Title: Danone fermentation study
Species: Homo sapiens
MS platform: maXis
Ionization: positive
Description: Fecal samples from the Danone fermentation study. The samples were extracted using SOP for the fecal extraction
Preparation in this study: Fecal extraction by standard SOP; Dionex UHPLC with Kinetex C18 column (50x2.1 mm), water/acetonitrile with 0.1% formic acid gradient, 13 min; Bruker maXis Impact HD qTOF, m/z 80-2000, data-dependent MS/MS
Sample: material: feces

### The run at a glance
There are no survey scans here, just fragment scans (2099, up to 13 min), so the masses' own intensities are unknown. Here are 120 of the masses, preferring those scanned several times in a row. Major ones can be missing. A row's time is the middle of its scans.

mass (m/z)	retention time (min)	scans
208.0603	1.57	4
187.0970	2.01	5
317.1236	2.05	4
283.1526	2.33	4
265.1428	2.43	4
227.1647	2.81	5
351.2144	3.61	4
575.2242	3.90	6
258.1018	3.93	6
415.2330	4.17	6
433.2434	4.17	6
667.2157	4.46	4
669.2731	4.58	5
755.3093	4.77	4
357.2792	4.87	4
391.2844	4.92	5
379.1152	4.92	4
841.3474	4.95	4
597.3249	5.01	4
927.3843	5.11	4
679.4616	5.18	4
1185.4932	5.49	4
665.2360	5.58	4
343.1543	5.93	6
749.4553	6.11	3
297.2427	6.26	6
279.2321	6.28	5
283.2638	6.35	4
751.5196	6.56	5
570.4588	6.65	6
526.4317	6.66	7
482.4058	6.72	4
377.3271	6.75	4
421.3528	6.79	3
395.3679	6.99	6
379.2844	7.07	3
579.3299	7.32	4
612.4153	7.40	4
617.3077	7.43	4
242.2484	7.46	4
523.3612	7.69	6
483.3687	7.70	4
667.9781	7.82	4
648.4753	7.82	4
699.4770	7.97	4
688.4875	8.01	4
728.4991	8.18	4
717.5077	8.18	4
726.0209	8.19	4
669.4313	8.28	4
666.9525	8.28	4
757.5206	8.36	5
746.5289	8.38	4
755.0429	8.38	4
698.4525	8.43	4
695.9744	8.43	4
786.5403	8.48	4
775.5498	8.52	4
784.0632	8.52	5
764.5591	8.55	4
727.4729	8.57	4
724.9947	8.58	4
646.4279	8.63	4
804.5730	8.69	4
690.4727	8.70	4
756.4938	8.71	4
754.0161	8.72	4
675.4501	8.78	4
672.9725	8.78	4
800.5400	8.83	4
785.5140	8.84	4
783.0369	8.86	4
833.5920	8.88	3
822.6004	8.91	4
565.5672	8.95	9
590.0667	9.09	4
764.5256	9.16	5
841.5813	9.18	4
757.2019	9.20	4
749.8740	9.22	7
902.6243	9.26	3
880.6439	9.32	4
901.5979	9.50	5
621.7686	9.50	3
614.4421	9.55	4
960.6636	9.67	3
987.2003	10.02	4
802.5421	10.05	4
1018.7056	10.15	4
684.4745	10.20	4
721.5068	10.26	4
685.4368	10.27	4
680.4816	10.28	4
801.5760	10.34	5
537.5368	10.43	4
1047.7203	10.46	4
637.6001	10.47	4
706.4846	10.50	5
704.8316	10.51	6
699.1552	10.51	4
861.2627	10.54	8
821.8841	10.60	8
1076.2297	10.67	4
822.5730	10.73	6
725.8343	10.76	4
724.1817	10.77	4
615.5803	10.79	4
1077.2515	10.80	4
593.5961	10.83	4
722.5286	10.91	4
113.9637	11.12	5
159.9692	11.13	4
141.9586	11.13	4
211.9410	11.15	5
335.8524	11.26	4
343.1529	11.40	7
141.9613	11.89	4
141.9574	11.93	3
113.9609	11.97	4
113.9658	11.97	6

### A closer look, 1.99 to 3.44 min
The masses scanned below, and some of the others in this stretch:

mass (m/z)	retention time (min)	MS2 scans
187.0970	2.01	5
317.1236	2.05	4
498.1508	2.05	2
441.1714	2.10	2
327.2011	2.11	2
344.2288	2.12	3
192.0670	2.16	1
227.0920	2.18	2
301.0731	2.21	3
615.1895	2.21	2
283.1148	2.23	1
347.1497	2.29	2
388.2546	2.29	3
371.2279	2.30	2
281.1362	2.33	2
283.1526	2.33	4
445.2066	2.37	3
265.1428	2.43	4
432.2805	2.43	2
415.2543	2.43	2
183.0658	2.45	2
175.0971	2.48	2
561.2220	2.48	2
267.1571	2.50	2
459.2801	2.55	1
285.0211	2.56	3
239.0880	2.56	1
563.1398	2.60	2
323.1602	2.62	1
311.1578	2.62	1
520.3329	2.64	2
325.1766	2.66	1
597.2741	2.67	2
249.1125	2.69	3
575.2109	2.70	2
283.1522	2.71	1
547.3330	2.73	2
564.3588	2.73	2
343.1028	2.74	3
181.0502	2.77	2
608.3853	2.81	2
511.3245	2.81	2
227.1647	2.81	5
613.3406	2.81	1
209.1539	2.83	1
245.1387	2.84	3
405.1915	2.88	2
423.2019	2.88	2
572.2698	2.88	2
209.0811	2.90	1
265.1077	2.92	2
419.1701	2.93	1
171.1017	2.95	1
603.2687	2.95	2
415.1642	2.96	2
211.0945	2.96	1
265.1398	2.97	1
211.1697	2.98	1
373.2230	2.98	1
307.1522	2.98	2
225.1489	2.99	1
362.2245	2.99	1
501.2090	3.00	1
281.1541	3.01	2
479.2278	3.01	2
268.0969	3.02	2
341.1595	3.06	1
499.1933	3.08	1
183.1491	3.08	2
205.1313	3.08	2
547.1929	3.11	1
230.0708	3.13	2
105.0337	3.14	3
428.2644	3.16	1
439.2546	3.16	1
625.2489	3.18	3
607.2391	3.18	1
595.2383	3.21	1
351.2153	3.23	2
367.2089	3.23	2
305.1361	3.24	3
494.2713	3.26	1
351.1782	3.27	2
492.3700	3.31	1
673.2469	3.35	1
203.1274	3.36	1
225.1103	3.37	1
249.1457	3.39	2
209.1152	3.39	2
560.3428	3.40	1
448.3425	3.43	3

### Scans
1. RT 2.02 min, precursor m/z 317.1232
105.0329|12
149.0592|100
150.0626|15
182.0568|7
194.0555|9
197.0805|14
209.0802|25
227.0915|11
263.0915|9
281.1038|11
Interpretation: Fragments: 209.0802 C11H13O4+, 197.0805 C10H13O4+, 149.0592 C9H9O2+, 105.0329 C7H5O+. The ion is C14H21O8+. May be an in-source fragment. Confidence 0.98.

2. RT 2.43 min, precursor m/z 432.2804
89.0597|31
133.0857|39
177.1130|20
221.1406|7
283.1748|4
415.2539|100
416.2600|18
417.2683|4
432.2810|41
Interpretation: [M+NH4]+ of C18H38O10, probably Nonaethylene glycol, OCCOCCOCCOCCOCCOCCOCCOCCOCCO. Confidence 0.84.
Chance of each structure for C18H38O10 [M+NH4]+:
- Nonaethylene glycol, OCCOCCOCCOCCOCCOCCOCCOCCOCCO, p=84%
- something else, p=16%

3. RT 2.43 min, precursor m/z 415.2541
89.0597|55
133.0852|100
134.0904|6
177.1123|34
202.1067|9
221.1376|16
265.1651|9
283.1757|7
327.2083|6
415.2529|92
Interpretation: Appears at about the same time as scan 2, and the two masses fit one molecule, C18H38O10, as [M+NH4]+ there and [M+H]+ here. Formula C18H38O10, ion [M+H]+. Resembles Nonaethylene glycol (OCCOCCOCCOCCOCCOCCOCCOCCOCCO) but not peak for peak; possibly an isomer.

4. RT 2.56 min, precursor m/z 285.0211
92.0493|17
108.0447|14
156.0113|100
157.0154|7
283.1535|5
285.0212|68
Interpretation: Putatively Sulfachloropyridazine (C10H9ClN4O2S, [M+H]+): Nc1ccc(S(=O)(=O)Nc2ccc(Cl)nn2)cc1 Alternative with the same formula: Sulfaclozine (Nc1ccc(S(=O)(=O)Nc2cncc(Cl)n2)cc1).

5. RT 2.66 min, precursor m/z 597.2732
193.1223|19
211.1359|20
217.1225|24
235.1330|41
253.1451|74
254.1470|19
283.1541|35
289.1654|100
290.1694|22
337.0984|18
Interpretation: C26H45O15+; most likely C26H44O15 as [M+H]+. No structure assigned. Confidence 0.91.

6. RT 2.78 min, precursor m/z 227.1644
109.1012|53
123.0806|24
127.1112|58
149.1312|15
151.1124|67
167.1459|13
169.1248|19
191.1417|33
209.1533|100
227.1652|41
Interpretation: Peaks explained: 209.1533 C13H21O2+, 151.1124 C10H15O+, 127.1112 C8H15O+, 123.0806 C8H11O+, 109.1012 C8H13+. C13H23O3+; most likely C13H22O3 as [M+H]+. No structure assigned. Confidence 0.93.

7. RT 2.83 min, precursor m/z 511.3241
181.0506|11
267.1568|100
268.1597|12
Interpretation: The ion is C26H48NaO8+. Confidence 0.98.

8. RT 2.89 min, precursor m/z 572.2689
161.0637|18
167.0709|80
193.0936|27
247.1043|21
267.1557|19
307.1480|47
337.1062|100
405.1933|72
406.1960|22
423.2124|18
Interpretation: Tentative composition C27H42NO12+. This scan alone may not settle the call. Confidence 0.73.

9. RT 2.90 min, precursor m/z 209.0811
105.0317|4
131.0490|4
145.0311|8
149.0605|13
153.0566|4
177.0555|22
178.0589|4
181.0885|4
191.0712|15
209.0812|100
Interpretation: The ion is C11H13O4+. Confidence 1.00.
Chance of each structure for C11H12O4 [M+H]+:
- Sinapaldehyde, COc1cc(C=CC=O)cc(OC)c1O, p=26%
- COC(=O)C1=CC2OC1(C)C1(CC1)C2=O, p=17%
- COC(=O)C1=COC2OCC3C=CC1C32 (in silico), p=3%
- something else, p=54%

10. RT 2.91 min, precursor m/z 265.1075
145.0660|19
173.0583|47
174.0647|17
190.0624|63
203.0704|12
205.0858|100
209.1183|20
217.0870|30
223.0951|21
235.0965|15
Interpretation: Assigned product ions: 235.0965 C13H15O4+, 223.0951 C12H15O4+, 217.0870 C13H13O3+, 209.1183 C12H17O3+, 205.0858 C12H13O3+, 203.0704 C12H11O3+. The ion is C14H17O5+. Confidence 1.00.
Chance of each structure for C14H16O5 [M+H]+:
- COC(=O)C=CC=Cc1cc(OC)c(O)c(OC)c1, p=13%
- something else, p=87%

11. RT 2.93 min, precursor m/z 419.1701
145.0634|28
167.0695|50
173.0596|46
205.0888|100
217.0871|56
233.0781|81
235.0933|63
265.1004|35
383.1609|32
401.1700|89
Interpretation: The ion is C22H27O8+. Much of the strong signal is not assigned to this ion.

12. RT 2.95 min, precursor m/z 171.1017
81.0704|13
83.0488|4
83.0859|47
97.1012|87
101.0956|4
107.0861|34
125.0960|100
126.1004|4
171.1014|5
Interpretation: The ion is C9H15O3+. Confidence 1.00.

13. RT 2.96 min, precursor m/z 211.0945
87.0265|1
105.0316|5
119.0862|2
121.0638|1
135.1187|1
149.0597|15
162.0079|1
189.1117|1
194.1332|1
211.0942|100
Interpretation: Tentative composition C9H16NaO4+.

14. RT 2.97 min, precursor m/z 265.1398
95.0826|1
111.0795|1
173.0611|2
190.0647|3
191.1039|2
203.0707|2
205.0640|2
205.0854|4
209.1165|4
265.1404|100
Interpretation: Tentative composition C13H22NaO4+. This scan alone may not settle the call.

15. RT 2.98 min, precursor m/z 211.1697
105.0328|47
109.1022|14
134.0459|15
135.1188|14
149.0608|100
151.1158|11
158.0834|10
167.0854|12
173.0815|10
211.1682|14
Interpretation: Tentative composition C13H23O2+.

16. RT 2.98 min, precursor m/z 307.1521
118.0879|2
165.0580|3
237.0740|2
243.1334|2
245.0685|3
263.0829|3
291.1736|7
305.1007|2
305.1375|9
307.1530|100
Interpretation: Tentative composition C15H24NaO5+. This scan alone may not settle the call.

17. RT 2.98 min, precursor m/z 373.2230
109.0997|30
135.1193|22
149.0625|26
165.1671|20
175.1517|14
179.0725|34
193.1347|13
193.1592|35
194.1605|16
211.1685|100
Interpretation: Assigned ions: 211.1685 C13H23O2+, 193.1592 C13H21O+. C19H33O7+; most likely C19H32O7 as [M+H]+. No structure assigned. Much of the strong signal is not assigned to this ion.

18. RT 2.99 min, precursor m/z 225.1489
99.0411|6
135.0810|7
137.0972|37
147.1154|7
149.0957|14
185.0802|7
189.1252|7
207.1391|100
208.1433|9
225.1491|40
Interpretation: The ion is C13H21O3+.

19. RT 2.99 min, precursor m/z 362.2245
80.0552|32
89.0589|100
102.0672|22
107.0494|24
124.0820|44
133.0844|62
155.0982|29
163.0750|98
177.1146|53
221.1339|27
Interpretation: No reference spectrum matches. No confident formula. By mass alone: 107.0494 C7H7O+, 89.0589 C4H9O2+.

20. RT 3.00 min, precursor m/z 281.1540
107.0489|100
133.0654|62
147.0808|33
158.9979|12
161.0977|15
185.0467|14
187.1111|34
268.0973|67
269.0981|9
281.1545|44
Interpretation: Tentative composition C19H21O2+. Confidence 0.70.
Chance of each structure:
- 4-[7-(4-hydroxyphenyl)hepta-1,6-dienyl]phenol, Oc1ccc(C=CCCCC=Cc2ccc(O)cc2)cc1 as [M+H]+, p=19%
- 1,7-bis(4-hydroxyphenyl)-(6E)-6-hepten-3-ol, Oc1ccc(C=CCCC(O)CCc2ccc(O)cc2)cc1 as [M+H-H2O]+, p=11%
- something else, p=70%

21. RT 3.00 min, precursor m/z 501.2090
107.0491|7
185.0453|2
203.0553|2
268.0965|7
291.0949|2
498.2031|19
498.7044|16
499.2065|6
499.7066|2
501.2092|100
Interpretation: Tentative composition C25H34NaO9+. This scan alone may not settle the call.

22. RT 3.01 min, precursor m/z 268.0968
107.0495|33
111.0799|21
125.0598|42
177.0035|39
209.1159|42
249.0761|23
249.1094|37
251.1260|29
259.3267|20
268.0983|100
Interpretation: Tentative composition C16H14NO3+. This scan alone may not settle the call.

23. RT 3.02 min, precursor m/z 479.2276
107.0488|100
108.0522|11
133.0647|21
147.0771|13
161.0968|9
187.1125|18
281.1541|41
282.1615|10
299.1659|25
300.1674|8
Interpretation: Tentatively OCC1OC(OC(CCc2ccc(O)cc2)CC(O)CCc2ccc(O)cc2)C(O)C(O)C1O or a related isomer (C25H34O9, [M+H]+). Confidence 0.51.
Chance of each structure for C25H34O9 [M+H]+:
- OCC1OC(OC(CCc2ccc(O)cc2)CC(O)CCc2ccc(O)cc2)C(O)C(O)C1O, p=32%
- OCC1OC(OC(CCc2ccc(O)cc2)C(O)CCCc2ccc(O)cc2)C(O)C(O)C1O, p=4%
- something else, p=64%

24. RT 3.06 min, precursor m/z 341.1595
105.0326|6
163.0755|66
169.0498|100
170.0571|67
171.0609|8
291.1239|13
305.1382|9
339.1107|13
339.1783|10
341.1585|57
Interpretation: C17H25O7+; most likely C17H24O7 as [M+H]+. No structure assigned. Confidence 0.84.

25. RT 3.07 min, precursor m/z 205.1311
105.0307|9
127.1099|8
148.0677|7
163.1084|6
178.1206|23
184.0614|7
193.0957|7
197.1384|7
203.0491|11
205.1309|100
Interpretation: The ion is C10H18N2NaO+. This scan alone may not settle the call.

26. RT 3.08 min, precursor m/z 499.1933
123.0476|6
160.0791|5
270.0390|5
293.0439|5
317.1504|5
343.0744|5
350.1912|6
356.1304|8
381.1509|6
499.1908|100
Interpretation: Tentative composition C25H32NaO9+. This ion alone may not settle the call.

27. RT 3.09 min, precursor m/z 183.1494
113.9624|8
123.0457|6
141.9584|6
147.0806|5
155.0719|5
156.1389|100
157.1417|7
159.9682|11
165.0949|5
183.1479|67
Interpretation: Tentative composition C10H19N2O+. Confidence 0.66.

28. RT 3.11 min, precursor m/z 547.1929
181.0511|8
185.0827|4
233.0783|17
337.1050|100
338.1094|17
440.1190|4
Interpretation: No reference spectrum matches. Ranked ion formulas (unconfirmed): C27H35N2O6S2+ 0.10.

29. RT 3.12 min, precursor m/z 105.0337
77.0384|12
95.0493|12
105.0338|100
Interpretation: The ion is C7H5O+. This scan alone may not settle the call.

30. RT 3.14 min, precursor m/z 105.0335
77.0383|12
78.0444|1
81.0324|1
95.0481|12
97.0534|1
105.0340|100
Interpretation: The ion is C7H5O+. This scan alone may not settle the call.

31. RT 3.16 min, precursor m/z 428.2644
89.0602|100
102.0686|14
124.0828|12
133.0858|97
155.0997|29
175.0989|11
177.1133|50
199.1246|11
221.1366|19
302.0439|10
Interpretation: Tentative composition C22H38NO7+. This scan alone may not settle the call. Confidence 0.81.

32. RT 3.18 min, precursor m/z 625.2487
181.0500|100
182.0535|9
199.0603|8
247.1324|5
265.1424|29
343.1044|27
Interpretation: Tentatively COc1cc(C(=O)OCC2OC(OC3CC4(C)COC(C)(C3)C4(O)C=CC(C)=CC(=O)O)C(O)C(O)C2O)cc(OC)c1O or a related isomer (C30H40O14, [M+H]+). Confidence 0.62. Class: Tannins.

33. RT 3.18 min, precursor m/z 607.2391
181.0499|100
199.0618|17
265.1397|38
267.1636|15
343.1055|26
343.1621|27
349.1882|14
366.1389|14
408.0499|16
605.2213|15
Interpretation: Tentative composition C30H39O13+. This ion alone may not settle the call.

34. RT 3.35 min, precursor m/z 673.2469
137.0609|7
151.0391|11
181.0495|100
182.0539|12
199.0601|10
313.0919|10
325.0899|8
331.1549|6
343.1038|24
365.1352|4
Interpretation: C34H41O14+; most likely C34H40O14 as [M+H]+. No structure assigned. Confidence 0.85.

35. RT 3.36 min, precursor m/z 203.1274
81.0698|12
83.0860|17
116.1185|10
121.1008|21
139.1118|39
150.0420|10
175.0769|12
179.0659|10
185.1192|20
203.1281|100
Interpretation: C10H19O4+; most likely C10H18O4 as [M+H]+. No structure assigned.

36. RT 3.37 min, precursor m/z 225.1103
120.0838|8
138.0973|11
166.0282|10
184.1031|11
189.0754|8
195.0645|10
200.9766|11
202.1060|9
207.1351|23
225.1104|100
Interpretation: Comes out with scan 35, and the two masses fit one molecule, C10H18O4, as [M+H]+ there and [M+Na]+ here. The ion is then C10H18NaO4+.

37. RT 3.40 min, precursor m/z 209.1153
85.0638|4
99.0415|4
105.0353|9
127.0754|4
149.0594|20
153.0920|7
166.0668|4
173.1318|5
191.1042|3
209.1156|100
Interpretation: Tentative composition C10H18NaO3+. This scan alone may not settle the call.

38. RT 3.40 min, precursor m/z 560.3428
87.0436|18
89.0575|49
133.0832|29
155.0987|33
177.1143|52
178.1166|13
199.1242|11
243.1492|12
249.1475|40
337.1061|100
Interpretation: Tentative composition C28H50NO10+. This scan alone may not settle the call. Much of the strong signal is not assigned to this ion.

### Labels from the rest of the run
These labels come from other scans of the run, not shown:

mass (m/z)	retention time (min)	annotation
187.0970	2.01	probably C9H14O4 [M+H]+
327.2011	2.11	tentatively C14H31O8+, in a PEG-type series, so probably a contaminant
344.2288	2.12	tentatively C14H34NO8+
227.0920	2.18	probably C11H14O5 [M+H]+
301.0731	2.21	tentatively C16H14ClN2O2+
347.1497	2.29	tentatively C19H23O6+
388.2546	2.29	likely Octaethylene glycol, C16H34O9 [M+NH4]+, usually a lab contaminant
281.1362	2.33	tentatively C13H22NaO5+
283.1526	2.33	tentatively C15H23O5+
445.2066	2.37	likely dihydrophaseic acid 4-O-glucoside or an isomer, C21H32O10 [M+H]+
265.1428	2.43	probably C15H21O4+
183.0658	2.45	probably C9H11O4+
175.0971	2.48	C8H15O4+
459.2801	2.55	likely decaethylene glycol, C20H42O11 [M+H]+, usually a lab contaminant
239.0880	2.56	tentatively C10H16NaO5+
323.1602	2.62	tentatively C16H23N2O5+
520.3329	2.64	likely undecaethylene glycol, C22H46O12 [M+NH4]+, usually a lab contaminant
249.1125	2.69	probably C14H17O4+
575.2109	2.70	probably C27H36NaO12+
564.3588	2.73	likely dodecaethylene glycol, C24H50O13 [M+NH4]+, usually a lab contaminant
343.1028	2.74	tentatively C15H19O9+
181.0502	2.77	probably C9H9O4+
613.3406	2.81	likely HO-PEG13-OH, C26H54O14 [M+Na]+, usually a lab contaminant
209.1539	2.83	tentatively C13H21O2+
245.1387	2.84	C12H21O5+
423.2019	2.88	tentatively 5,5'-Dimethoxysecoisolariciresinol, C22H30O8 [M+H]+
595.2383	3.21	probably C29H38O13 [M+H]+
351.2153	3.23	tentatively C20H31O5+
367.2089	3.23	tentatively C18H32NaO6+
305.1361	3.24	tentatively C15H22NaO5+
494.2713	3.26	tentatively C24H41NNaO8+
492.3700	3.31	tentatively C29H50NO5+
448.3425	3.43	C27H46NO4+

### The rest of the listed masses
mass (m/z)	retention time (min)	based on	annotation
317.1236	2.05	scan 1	C14H21O8+
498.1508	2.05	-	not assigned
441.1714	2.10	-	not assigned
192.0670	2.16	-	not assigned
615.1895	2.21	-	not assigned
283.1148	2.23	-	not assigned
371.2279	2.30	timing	probably [M+H]+ of the molecule that gives 388.2546 (likely Octaethylene glycol), usually a lab contaminant
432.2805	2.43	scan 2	likely Nonaethylene glycol, C18H38O10 [M+NH4]+, usually a lab contaminant
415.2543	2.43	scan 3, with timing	probably [M+H]+ of the molecule that gives 432.2805 (likely Nonaethylene glycol), usually a lab contaminant
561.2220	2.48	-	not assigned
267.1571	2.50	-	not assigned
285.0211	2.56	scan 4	putatively Sulfachloropyridazine or an isomer, C10H9ClN4O2S [M+H]+, often an added standard
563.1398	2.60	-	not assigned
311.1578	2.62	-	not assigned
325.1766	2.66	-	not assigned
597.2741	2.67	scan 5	probably C26H44O15 [M+H]+
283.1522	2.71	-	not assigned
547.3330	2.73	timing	probably [M+H]+ of the molecule that gives 564.3588 (likely dodecaethylene glycol), usually a lab contaminant
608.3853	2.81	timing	probably [M+NH4]+ of the molecule that gives 613.3406 (likely HO-PEG13-OH), usually a lab contaminant
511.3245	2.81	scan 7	C26H48NaO8+
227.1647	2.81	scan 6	probably C13H22O3 [M+H]+
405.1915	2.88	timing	probably [M+H-H2O]+ of the molecule that gives 423.2019 (tentatively 5,5'-Dimethoxysecoisolariciresinol)
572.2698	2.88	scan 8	tentatively C27H42NO12+
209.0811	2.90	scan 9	C11H13O4+
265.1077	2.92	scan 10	C14H17O5+
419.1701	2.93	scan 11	probably C22H27O8+ (the spectrum may be mixed)
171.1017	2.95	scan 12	C9H15O3+
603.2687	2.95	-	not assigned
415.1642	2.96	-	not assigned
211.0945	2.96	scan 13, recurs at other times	tentatively C9H16NaO4+ (perhaps background, or a peak's tail)
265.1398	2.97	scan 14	tentatively C13H22NaO4+
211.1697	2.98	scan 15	tentatively C13H23O2+
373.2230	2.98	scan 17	probably C19H32O7 [M+H]+ (the spectrum may be mixed)
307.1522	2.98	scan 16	tentatively C15H24NaO5+
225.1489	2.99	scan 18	probably C13H21O3+
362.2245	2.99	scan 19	not assigned
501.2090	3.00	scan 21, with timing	probably [M+Na]+ of the molecule that gives 479.2278 (C25H34O9)
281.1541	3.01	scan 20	tentatively C19H21O2+
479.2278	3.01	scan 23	tentatively OCC1OC(OC(CCc2ccc(O)cc2)CC(O)CCc2ccc(O)cc2)C(O)C(O)C1O or an isomer, C25H34O9 [M+H]+
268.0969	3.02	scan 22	tentatively C16H14NO3+
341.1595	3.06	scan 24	probably C17H24O7 [M+H]+
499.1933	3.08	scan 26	tentatively C25H32NaO9+
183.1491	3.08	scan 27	tentatively C10H19N2O+
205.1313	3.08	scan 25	probably C10H18N2NaO+
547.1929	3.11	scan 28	not assigned
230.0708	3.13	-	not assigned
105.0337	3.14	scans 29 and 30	probably C7H5O+
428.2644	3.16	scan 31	tentatively C22H38NO7+
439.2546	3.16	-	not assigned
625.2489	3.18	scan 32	tentatively COc1cc(C(=O)OCC2OC(OC3CC4(C)COC(C)(C3)C4(O)C=CC(C)=CC(=O)O)C(O)C(O)C2O)cc(OC)c1O or an isomer, C30H40O14 [M+H]+
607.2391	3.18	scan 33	tentatively C30H39O13+
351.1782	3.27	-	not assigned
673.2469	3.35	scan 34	probably C34H40O14 [M+H]+
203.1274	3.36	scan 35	probably C10H18O4 [M+H]+
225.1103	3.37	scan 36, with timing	probably [M+Na]+ of the molecule that gives 203.1274 (C10H18O4)
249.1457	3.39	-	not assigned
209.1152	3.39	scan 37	tentatively C10H18NaO3+
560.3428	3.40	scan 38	tentatively C28H50NO10+ (the spectrum may be mixed)

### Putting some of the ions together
- At 2.29 min, 2 masses probably come from one molecule, likely Octaethylene glycol (C16H34O9), usually a lab contaminant: 388.2546 [M+NH4]+ and 371.2279 [M+H]+.
- At 2.43 min, 2 masses probably come from one molecule, likely Nonaethylene glycol (C18H38O10), usually a lab contaminant: 432.2805 [M+NH4]+ and 415.2543 [M+H]+.
- At 2.73 min, 2 masses probably come from one molecule, likely dodecaethylene glycol (C24H50O13), usually a lab contaminant: 564.3588 [M+NH4]+ and 547.3330 [M+H]+.
- At 2.81 min, 2 masses probably come from one molecule, likely HO-PEG13-OH (C26H54O14), usually a lab contaminant: 613.3406 [M+Na]+ and 608.3853 [M+NH4]+.
- At 2.88 min, 2 masses probably come from one molecule, tentatively 5,5'-Dimethoxysecoisolariciresinol (C22H30O8): 423.2019 [M+H]+ and 405.1915 [M+H-H2O]+.
- At 3.01 min, 2 masses probably come from one molecule, tentatively OCC1OC(OC(CCc2ccc(O)cc2)CC(O)CCc2ccc(O)cc2)C(O)C(O)C1O or an isomer (C25H34O9): 479.2278 [M+H]+ and 501.2090 [M+Na]+.
- At 3.36 min, 2 masses probably come from one molecule, C10H18O4: 203.1274 [M+H]+ and 225.1103 [M+Na]+.